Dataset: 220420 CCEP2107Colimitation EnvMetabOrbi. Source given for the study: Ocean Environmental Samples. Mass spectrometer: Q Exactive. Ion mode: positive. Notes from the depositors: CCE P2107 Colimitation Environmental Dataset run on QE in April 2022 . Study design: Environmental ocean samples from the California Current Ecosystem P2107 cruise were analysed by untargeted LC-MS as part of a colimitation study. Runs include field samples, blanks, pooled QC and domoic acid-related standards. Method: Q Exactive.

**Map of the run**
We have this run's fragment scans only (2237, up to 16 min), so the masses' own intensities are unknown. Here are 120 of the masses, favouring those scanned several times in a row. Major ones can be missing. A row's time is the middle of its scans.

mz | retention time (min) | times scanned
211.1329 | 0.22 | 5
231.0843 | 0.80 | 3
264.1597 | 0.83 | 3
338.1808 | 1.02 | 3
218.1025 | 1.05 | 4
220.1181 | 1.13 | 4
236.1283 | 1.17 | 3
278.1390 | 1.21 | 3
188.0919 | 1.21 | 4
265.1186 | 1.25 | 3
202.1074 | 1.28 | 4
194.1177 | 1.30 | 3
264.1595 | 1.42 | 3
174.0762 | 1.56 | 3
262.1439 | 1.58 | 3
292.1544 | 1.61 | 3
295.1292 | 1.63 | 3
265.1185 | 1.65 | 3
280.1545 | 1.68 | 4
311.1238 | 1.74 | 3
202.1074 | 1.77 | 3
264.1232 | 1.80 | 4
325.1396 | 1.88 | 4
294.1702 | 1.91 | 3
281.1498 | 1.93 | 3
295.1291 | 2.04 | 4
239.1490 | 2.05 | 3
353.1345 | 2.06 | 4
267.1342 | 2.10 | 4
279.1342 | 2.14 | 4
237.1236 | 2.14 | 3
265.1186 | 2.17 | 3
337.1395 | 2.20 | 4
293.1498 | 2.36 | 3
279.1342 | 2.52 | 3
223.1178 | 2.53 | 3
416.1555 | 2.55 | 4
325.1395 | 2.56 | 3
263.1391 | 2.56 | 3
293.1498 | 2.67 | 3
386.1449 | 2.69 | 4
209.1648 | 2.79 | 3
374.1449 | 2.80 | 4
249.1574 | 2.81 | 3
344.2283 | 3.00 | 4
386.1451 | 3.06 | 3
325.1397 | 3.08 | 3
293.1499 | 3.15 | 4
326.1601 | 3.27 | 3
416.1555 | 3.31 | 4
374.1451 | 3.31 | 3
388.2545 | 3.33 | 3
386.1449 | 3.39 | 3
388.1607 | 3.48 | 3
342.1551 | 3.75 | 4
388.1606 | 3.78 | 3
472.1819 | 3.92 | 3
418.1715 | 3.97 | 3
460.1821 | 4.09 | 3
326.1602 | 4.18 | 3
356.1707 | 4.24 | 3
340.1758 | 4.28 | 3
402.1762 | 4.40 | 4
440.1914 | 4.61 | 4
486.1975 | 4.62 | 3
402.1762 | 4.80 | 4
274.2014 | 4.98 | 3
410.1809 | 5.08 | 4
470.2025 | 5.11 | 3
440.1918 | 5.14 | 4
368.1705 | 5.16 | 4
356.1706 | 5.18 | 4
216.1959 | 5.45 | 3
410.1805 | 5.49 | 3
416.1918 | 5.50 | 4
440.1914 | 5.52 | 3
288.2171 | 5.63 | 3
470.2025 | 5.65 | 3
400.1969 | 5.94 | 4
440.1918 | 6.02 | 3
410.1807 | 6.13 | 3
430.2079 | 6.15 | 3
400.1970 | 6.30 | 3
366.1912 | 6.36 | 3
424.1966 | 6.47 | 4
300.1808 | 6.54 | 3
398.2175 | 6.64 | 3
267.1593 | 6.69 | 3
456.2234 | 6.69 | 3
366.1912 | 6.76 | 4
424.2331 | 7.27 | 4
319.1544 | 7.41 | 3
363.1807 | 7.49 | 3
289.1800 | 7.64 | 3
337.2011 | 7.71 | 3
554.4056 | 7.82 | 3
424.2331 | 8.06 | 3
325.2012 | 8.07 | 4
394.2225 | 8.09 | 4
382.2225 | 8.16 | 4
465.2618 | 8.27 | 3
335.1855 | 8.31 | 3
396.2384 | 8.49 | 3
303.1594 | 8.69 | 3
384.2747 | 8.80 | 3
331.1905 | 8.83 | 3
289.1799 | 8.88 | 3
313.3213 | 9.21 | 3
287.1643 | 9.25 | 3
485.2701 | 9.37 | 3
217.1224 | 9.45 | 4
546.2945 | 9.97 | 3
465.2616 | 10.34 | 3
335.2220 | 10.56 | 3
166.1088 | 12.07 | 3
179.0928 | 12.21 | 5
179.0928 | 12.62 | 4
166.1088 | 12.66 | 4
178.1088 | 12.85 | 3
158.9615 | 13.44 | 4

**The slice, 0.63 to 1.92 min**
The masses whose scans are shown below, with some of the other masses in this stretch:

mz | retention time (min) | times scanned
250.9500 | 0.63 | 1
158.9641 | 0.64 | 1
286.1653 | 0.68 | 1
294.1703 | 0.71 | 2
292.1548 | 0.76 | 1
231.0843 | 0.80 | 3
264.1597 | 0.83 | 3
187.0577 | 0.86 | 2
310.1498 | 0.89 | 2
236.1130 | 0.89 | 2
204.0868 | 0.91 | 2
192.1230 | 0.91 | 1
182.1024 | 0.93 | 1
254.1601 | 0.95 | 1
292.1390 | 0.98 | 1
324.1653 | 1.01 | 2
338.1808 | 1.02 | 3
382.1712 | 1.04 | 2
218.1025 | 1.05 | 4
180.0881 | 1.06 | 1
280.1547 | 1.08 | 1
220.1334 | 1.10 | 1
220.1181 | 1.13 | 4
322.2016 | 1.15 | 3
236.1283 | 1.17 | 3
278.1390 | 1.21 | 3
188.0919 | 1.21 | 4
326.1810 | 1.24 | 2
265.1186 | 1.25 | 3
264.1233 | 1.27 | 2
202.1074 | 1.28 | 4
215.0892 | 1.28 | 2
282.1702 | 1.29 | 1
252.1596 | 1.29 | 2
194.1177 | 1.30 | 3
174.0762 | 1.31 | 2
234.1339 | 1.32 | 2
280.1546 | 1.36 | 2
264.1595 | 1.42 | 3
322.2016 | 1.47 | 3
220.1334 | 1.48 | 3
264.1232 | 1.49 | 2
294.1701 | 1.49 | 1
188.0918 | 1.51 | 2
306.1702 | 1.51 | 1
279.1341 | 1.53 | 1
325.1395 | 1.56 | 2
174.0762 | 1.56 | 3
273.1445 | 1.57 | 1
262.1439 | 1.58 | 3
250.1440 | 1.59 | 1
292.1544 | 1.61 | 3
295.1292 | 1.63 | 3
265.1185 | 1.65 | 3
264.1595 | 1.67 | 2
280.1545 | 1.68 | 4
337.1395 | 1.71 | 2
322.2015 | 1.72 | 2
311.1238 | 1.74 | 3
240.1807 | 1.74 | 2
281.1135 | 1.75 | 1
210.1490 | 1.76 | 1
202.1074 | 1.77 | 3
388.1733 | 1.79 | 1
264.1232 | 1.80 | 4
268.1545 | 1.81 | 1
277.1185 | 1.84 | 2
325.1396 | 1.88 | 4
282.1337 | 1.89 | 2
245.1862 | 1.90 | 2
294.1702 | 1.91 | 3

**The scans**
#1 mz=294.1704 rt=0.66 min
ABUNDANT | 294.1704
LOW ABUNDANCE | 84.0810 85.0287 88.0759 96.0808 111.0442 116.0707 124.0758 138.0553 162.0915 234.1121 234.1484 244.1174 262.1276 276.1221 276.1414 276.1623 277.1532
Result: Best ion formula, uncertain: C16H24NO4+. Confidence 0.58.
Peak assignments:
- 84.0810 C5H10N+
- 85.0287 C4H5O2+
- 88.0759 C4H10NO+
- 96.0808 C6H10N+
- 111.0442 C6H7O2+
- 116.0707 C5H10NO2+
- 124.0758 C7H10NO+
- 138.0553 C7H8NO2+
- 162.0915 C10H12NO+
- 234.1121 C13H16NO3+
- 234.1484 C14H20NO2+
- 294.1704 precursor

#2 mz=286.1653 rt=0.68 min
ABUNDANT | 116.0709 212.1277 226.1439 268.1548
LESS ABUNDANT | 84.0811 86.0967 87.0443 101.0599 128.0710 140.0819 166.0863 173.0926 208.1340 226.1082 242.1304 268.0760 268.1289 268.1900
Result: The ion is C14H24NO5+. Confidence 0.92.
Peak assignments:
- 84.0811 C5H10N+
- 86.0967 C5H12N+
- 87.0443 C4H7O2+
- 101.0599 C5H9O2+
- 116.0709 C5H10NO2+
- 128.0710 C6H10NO2+
- 166.0863 C9H12NO2+
- 208.1340 C12H18NO2+
- 212.1277 C11H18NO3+
- 226.1082 C11H16NO4+
- 226.1439 C12H20NO3+
- 268.1548 C14H22NO4+

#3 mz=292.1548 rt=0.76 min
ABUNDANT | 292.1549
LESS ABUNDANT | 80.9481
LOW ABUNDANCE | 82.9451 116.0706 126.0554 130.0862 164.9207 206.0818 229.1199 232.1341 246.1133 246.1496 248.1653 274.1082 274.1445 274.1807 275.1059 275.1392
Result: The ion is C16H22NO4+. A better scan would help confirm this. Confidence 0.94.
Peak assignments:
- 116.0706 C5H10NO2+
- 126.0554 C6H8NO2+
- 130.0862 C6H12NO2+
- 206.0818 C11H12NO3+
- 232.1341 C14H18NO2+
- 246.1133 C14H16NO3+
- 246.1496 C15H20NO2+
- 248.1653 C15H22NO2+
- 274.1445 C16H20NO3+
- 292.1549 precursor

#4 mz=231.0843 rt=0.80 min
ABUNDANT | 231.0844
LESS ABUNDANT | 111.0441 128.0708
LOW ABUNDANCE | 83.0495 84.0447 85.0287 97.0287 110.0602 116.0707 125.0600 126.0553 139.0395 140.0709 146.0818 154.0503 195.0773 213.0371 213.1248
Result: By mass alone: 154.0503 C7H8NO3+, 140.0709 C7H10NO2+, 128.0708 C6H10NO2+, 126.0553 C6H8NO2+, 110.0602 C6H8NO+, 84.0447 C4H6NO+. No confident formula. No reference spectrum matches.

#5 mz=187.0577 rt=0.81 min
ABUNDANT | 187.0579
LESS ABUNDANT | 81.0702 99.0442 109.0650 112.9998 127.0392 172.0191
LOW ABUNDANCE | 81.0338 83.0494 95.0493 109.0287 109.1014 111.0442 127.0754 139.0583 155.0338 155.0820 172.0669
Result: The ion is C6H12NaO5+. A better scan would help confirm this.

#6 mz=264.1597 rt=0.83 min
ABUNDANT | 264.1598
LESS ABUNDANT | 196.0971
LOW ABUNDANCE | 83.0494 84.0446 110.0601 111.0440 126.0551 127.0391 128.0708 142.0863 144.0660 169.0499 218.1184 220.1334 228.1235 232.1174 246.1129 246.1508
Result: Best ion formula, uncertain: C15H22NO3+. Confidence 0.80.
Peak assignments:
- 83.0494 C5H7O+
- 84.0446 C4H6NO+
- 110.0601 C6H8NO+
- 111.0440 C6H7O2+
- 126.0551 C6H8NO2+
- 127.0391 C6H7O3+
- 128.0708 C6H10NO2+
- 142.0863 C7H12NO2+
- 144.0660 C6H10NO3+
- 196.0971 C10H14NO3+
- 218.1184 C13H16NO2+
- 220.1334 C13H18NO2+
- 264.1598 precursor

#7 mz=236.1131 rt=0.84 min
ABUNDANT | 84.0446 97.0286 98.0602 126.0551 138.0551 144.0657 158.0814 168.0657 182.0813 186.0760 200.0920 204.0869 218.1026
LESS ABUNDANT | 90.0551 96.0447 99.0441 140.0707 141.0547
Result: Likely Methyl 2-acetamido-2-deoxy-glucopyranoside, COC1OC(CO)C(O)C(O)C1NC(C)=O or a close isomer (C9H17NO6, [M+H]+). Confidence 0.77. Likely class: Organooxygen compounds.
Peak assignments:
- 84.0446 C4H6NO+
- 90.0551 C3H8NO2+
- 96.0447 C5H6NO+
- 97.0286 C5H5O2+
- 98.0602 C5H8NO+
- 99.0441 C5H7O2+
- 126.0551 C6H8NO2+
- 138.0551 C7H8NO2+
- 140.0707 C7H10NO2+
- 141.0547 C7H9O3+
- 144.0657 C6H10NO3+
- 158.0814 C7H12NO3+
- 168.0657 C8H10NO3+
- 182.0813 C9H12NO3+
- 186.0760 C8H12NO4+
- 200.0920 C9H14NO4+
- 204.0869 C8H14NO5+
- 218.1026 C9H16NO5+

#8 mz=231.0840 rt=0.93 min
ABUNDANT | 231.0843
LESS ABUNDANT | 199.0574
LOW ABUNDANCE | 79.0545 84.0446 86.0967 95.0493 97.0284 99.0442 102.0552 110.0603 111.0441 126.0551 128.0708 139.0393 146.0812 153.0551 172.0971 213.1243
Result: Losses from the precursor: CH4O to 199.0574. By mass alone: 128.0708 C6H10NO2+, 126.0551 C6H8NO2+, 110.0603 C6H8NO+, 102.0552 C4H8NO2+, 95.0493 C6H7O+, 84.0446 C4H6NO+, 79.0545 C6H7+. No confident formula. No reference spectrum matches.

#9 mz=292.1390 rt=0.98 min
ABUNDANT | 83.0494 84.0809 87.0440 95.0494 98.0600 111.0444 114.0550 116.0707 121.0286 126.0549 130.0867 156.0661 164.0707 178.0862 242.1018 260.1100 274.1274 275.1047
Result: The ion is C12H22NO7+. Confidence 1.00.
Peak assignments:
- 83.0494 C5H7O+
- 84.0809 C5H10N+
- 87.0440 C4H7O2+
- 95.0494 C6H7O+
- 98.0600 C5H8NO+
- 111.0444 C6H7O2+
- 114.0550 C5H8NO2+
- 116.0707 C5H10NO2+
- 121.0286 C7H5O2+
- 126.0549 C6H8NO2+
- 130.0867 C6H12NO2+
- 156.0661 C7H10NO3+
- 164.0707 C9H10NO2+
- 178.0862 C10H12NO2+
- 242.1018 C11H16NO5+

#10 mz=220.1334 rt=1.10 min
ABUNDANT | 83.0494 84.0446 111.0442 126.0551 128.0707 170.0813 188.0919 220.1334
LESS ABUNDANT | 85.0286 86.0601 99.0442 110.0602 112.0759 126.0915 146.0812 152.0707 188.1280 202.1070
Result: Likely formula C13H17NO2 ([M+H]+, ion C13H18NO2+). Confidence 0.79.
Peak assignments:
- 83.0494 C5H7O+
- 84.0446 C4H6NO+
- 85.0286 C4H5O2+
- 86.0601 C4H8NO+
- 99.0442 C5H7O2+
- 110.0602 C6H8NO+
- 111.0442 C6H7O2+
- 112.0759 C6H10NO+
- 126.0551 C6H8NO2+
- 126.0915 C7H12NO+
- 128.0707 C6H10NO2+
- 152.0707 C8H10NO2+
- 220.1334 precursor

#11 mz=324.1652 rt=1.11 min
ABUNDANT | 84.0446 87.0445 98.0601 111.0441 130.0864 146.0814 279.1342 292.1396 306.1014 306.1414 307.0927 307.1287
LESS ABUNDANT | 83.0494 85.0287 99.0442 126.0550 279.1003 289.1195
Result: Best ion formula, uncertain: C13H26NO8+. Confidence 0.69.
Peak assignments:
- 83.0494 C5H7O+
- 84.0446 C4H6NO+
- 85.0287 C4H5O2+
- 87.0445 C4H7O2+
- 98.0601 C5H8NO+
- 99.0442 C5H7O2+
- 111.0441 C6H7O2+
- 126.0550 C6H8NO2+
- 130.0864 C6H12NO2+
- 146.0814 C6H12NO3+
- 292.1396 C12H22NO7+

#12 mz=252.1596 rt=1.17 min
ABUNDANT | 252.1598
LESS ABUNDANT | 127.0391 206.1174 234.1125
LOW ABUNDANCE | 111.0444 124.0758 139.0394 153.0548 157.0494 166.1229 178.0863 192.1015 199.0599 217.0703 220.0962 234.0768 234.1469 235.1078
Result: Best ion formula, uncertain: C14H22NO3+. A better scan would help confirm this.

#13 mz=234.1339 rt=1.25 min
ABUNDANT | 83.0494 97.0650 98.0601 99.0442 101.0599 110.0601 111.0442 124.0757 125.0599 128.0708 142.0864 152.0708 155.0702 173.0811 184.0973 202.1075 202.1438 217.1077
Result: Tentatively N-(4-hydroxy-2,5-dimethoxy-6-methyloxan-3-yl)acetamide, COC1OC(C)C(OC)C(O)C1NC(C)=O or a related isomer (C10H19NO5, [M+H]+). Confidence 0.50.
Peak assignments:
- 83.0494 C5H7O+
- 97.0650 C6H9O+
- 98.0601 C5H8NO+
- 99.0442 C5H7O2+
- 101.0599 C5H9O2+
- 110.0601 C6H8NO+
- 111.0442 C6H7O2+
- 124.0757 C7H10NO+
- 125.0599 C7H9O2+
- 128.0708 C6H10NO2+
- 142.0864 C7H12NO2+
- 152.0708 C8H10NO2+
- 155.0702 C8H11O3+
- 173.0811 C8H13O4+
- 184.0973 C9H14NO3+
- 202.1075 C9H16NO4+
- 217.1077 C10H17O5+

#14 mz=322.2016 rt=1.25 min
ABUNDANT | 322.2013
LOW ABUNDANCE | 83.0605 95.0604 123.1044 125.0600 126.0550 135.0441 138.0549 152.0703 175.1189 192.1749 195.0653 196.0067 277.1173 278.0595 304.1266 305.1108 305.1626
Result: Likely formula C18H27NO4 ([M+H]+, ion C18H28NO4+). Confidence 0.76.
Peak assignments:
- 125.0600 C7H9O2+
- 126.0550 C6H8NO2+
- 135.0441 C8H7O2+
- 138.0549 C7H8NO2+
- 152.0703 C8H10NO2+
- 192.1749 C13H22N+
- 195.0653 C10H11O4+
- 322.2013 precursor

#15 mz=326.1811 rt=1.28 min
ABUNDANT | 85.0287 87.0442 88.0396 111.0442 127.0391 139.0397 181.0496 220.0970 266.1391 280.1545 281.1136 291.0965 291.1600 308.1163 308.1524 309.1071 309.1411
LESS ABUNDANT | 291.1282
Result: Best ion formula, uncertain: C13H28NO8+. The call may need more than this one scan.

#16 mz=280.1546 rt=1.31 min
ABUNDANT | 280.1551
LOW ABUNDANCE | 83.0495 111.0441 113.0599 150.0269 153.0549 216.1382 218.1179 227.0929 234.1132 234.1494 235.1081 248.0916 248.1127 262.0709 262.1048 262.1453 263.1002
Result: Best ion formula, uncertain: C15H22NO4+. Confidence 0.90.
Peak assignments:
- 83.0495 C5H7O+
- 111.0441 C6H7O2+
- 113.0599 C6H9O2+
- 153.0549 C8H9O3+
- 216.1382 C14H18NO+
- 218.1179 C13H16NO2+
- 234.1132 C13H16NO3+
- 234.1494 C14H20NO2+
- 280.1551 precursor

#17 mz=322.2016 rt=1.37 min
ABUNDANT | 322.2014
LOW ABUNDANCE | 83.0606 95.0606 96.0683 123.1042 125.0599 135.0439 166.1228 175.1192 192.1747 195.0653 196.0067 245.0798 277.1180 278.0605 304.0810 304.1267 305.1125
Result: Best ion formula, uncertain: C18H28NO4+. A better scan would help confirm this.

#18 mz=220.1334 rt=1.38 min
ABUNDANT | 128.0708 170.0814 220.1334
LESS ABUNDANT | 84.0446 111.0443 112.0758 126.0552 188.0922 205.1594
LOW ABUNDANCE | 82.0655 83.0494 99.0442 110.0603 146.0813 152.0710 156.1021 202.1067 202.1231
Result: Likely formula C13H17NO2 ([M+H]+, ion C13H18NO2+). Confidence 0.79.
Peak assignments:
- 82.0655 C5H8N+
- 83.0494 C5H7O+
- 84.0446 C4H6NO+
- 99.0442 C5H7O2+
- 110.0603 C6H8NO+
- 111.0443 C6H7O2+
- 112.0758 C6H10NO+
- 126.0552 C6H8NO2+
- 128.0708 C6H10NO2+
- 152.0710 C8H10NO2+
- 156.1021 C8H14NO2+
- 202.1231 C13H16NO+
- 220.1334 precursor

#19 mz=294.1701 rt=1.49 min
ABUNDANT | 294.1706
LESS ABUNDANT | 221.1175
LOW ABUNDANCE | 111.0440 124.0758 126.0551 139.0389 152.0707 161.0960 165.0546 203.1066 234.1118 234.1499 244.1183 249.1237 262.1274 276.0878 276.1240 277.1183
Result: The ion is C16H24NO4+. Confidence 0.93.
Peak assignments:
- 111.0440 C6H7O2+
- 124.0758 C7H10NO+
- 126.0551 C6H8NO2+
- 139.0389 C7H7O3+
- 152.0707 C8H10NO2+
- 161.0960 C11H13O+
- 165.0546 C9H9O3+
- 203.1066 C13H15O2+
- 221.1175 C13H17O3+
- 234.1118 C13H16NO3+
- 234.1499 C14H20NO2+
- 294.1706 precursor

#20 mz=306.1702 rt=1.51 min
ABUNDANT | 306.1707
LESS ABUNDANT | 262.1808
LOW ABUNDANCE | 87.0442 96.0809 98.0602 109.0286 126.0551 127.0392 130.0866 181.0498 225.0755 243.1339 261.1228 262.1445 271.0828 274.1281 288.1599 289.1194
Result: The ion is C17H24NO4+. Confidence 0.98.
Peak assignments:
- 87.0442 C4H7O2+
- 96.0809 C6H10N+
- 98.0602 C5H8NO+
- 109.0286 C6H5O2+
- 126.0551 C6H8NO2+
- 127.0392 C6H7O3+
- 130.0866 C6H12NO2+
- 181.0498 C9H9O4+
- 262.1445 C15H20NO3+
- 262.1808 C16H24NO2+
- 288.1599 C17H22NO3+
- 306.1707 precursor

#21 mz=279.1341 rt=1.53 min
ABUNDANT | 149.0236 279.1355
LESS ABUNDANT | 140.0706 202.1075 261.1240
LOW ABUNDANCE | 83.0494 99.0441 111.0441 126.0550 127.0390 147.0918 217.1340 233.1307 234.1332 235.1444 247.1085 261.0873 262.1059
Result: The ion is C14H19N2O4+. Confidence 0.94.
Peak assignments:
- 83.0494 C5H7O+
- 99.0441 C5H7O2+
- 111.0441 C6H7O2+
- 126.0550 C6H8NO2+
- 127.0390 C6H7O3+
- 140.0706 C7H10NO2+
- 147.0918 C9H11N2+
- 149.0236 C8H5O3+
- 202.1075 C9H16NO4+
- 217.1340 C13H17N2O+
- 235.1444 C13H19N2O2+
- 247.1085 C13H15N2O3+
- 261.1240 C14H17N2O3+
- 279.1355 precursor

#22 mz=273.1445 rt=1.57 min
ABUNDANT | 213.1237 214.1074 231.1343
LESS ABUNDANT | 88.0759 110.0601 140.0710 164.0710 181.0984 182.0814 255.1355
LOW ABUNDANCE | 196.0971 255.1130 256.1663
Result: The ion is C12H21N2O5+. Confidence 0.99.
Peak assignments:
- 88.0759 C4H10NO+
- 110.0601 C6H8NO+
- 140.0710 C7H10NO2+
- 164.0710 C9H10NO2+
- 182.0814 C9H12NO3+
- 196.0971 C10H14NO3+
- 213.1237 C10H17N2O3+
- 214.1074 C10H16NO4+
- 231.1343 C10H19N2O4+

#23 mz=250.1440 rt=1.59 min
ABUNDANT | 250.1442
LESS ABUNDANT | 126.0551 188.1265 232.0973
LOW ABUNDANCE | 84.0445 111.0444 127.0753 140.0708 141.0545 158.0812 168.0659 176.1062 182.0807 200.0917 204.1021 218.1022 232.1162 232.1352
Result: The ion is C14H20NO3+. Confidence 0.97.
Peak assignments:
- 84.0445 C4H6NO+
- 111.0444 C6H7O2+
- 126.0551 C6H8NO2+
- 127.0753 C7H11O2+
- 140.0708 C7H10NO2+
- 141.0545 C7H9O3+
- 158.0812 C7H12NO3+
- 168.0659 C8H10NO3+
- 176.1062 C11H14NO+
- 182.0807 C9H12NO3+
- 204.1021 C12H14NO2+
- 250.1442 precursor

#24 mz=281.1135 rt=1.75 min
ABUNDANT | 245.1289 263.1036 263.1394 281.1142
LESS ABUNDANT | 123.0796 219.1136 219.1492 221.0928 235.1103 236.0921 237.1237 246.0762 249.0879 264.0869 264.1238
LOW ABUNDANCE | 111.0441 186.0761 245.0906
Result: Best ion formula, uncertain: C13H17N2O5+. The call may need more than this one scan.

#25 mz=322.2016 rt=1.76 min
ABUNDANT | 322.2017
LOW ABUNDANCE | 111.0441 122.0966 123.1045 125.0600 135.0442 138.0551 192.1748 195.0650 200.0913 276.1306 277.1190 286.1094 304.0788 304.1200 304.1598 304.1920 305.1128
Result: The ion is C18H28NO4+. A better scan would help confirm this. Confidence 0.94.
Peak assignments:
- 111.0441 C6H7O2+
- 122.0966 C8H12N+
- 125.0600 C7H9O2+
- 135.0442 C8H7O2+
- 138.0551 C7H8NO2+
- 192.1748 C13H22N+
- 195.0650 C10H11O4+
- 200.0913 C9H14NO4+
- 304.1920 C18H26NO3+
- 322.2017 precursor

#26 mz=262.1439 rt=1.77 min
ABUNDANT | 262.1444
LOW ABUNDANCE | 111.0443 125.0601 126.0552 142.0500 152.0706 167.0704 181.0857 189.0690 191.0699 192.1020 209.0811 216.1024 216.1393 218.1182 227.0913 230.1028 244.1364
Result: Likely formula C15H19NO3 ([M+H]+, ion C15H20NO3+). Confidence 0.82.
Peak assignments:
- 111.0443 C6H7O2+
- 125.0601 C7H9O2+
- 126.0552 C6H8NO2+
- 142.0500 C6H8NO3+
- 152.0706 C8H10NO2+
- 167.0704 C9H11O3+
- 181.0857 C10H13O3+
- 191.0699 C11H11O3+
- 192.1020 C11H14NO2+
- 216.1024 C13H14NO2+
- 216.1393 C14H18NO+
- 218.1182 C13H16NO2+
- 262.1444 precursor

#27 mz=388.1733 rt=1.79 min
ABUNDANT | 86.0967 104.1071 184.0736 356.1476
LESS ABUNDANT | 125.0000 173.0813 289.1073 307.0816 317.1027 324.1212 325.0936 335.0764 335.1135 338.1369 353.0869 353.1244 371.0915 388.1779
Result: Likely formula C14H30NO9P ([M+H]+, ion C14H31NO9P+). Confidence 0.75.
Peak assignments:
- 86.0967 C5H12N+
- 104.1071 C5H14NO+
- 125.0000 C2H6O4P+
- 173.0813 C8H13O4+
- 184.0736 C5H15NO4P+
- 324.1212 C12H23NO7P+
- 338.1369 C13H25NO7P+
- 356.1476 C13H27NO8P+
- 388.1779 precursor

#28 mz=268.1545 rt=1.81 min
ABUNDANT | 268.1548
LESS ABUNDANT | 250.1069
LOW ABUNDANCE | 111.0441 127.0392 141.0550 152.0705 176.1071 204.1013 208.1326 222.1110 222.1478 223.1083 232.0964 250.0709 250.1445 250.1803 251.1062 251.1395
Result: Likely formula C14H21NO4 ([M+H]+, ion C14H22NO4+).

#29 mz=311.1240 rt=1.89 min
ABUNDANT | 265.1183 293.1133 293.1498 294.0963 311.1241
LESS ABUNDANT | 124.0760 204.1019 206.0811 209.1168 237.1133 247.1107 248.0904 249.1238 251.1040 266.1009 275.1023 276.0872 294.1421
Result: Tentatively NC(=O)CCC(NC(Cc1ccc(O)cc1)C(=O)O)C(=O)O or a related isomer (C14H18N2O6, [M+H]+). A better scan would help confirm this. Confidence 0.52.
Chance of each structure for C14H18N2O6 [M+H]+:
- 16% NC(=O)CCC(NC(Cc1ccc(O)cc1)C(=O)O)C(=O)O
- 84% something else
Peak assignments:
- 124.0760 C7H10NO+
- 204.1019 C12H14NO2+
- 206.0811 C11H12NO3+
- 209.1168 C12H17O3+
- 237.1133 C13H17O4+
- 249.1238 C13H17N2O3+
- 265.1183 C13H17N2O4+
- 275.1023 C14H15N2O4+
- 276.0872 C14H14NO5+
- 293.1133 C14H17N2O5+
- 311.1241 precursor

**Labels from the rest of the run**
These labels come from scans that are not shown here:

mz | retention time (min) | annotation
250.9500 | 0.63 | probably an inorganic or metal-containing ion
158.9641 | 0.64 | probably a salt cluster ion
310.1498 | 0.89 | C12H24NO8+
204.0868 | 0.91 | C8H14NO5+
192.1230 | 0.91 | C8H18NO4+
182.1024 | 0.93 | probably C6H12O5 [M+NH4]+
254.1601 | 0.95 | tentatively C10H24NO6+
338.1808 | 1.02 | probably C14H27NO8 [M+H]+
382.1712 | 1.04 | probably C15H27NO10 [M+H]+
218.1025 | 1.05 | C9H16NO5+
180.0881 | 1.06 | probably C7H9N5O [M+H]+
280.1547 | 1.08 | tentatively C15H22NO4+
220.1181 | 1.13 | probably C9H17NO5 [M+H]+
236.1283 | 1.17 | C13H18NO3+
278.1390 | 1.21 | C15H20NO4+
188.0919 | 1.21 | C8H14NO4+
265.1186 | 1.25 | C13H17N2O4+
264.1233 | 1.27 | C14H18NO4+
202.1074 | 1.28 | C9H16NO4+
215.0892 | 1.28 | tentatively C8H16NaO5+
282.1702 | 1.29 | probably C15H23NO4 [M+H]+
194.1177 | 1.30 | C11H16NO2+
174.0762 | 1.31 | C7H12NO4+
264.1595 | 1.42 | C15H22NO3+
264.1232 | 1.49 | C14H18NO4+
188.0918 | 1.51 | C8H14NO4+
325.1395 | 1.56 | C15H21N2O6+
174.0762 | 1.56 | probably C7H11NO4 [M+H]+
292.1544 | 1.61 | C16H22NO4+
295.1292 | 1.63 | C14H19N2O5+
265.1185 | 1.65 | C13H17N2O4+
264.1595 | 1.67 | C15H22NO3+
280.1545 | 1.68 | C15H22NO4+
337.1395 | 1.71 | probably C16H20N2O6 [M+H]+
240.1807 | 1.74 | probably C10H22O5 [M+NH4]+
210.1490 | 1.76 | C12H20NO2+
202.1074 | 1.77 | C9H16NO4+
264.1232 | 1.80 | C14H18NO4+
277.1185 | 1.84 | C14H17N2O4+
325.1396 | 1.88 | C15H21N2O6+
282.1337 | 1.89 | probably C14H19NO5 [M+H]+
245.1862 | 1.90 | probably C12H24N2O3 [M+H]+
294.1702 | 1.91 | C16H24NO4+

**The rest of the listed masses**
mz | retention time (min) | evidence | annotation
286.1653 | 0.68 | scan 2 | C14H24NO5+
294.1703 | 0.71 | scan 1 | tentatively C16H24NO4+
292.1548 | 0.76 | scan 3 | probably C16H22NO4+
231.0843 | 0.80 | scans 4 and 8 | unknown
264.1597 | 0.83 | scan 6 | tentatively C15H22NO3+
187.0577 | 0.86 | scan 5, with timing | probably [M+Na]+ of the molecule that gives 182.1024 (C6H12O5)
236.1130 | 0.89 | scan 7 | likely Methyl 2-acetamido-2-deoxy-glucopyranoside or an isomer, C9H17NO6 [M+H]+
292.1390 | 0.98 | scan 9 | C12H22NO7+
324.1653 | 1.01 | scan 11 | tentatively C13H26NO8+
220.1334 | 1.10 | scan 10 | probably C13H17NO2 [M+H]+
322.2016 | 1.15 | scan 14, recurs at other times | probably C18H27NO4 [M+H]+ (perhaps background, or a peak's tail)
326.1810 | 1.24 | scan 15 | tentatively C13H28NO8+
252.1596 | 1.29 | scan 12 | tentatively C14H22NO3+
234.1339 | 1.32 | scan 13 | tentatively N-(4-hydroxy-2,5-dimethoxy-6-methyloxan-3-yl)acetamide or an isomer, C10H19NO5 [M+H]+
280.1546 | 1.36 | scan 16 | tentatively C15H22NO4+
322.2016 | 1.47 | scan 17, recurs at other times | tentatively C18H28NO4+ (perhaps background, or a peak's tail)
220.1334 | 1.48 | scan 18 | probably C13H17NO2 [M+H]+
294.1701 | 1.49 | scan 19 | C16H24NO4+
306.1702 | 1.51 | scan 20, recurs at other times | C17H24NO4+ (perhaps background, or a peak's tail)
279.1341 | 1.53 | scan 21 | C14H19N2O4+
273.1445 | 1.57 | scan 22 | C12H21N2O5+
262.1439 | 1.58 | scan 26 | probably C15H19NO3 [M+H]+
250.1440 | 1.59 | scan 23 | C14H20NO3+
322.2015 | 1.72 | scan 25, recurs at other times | probably C18H28NO4+ (perhaps background, or a peak's tail)
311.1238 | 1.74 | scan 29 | tentatively NC(=O)CCC(NC(Cc1ccc(O)cc1)C(=O)O)C(=O)O or an isomer, C14H18N2O6 [M+H]+
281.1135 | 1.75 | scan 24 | tentatively C13H17N2O5+
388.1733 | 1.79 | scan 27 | probably C14H30NO9P [M+H]+
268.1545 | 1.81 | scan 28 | probably C14H21NO4 [M+H]+

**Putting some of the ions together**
- At 0.93 min, 2 masses probably come from one molecule, C6H12O5: 182.1024 [M+NH4]+ and 187.0577 [M+Na]+.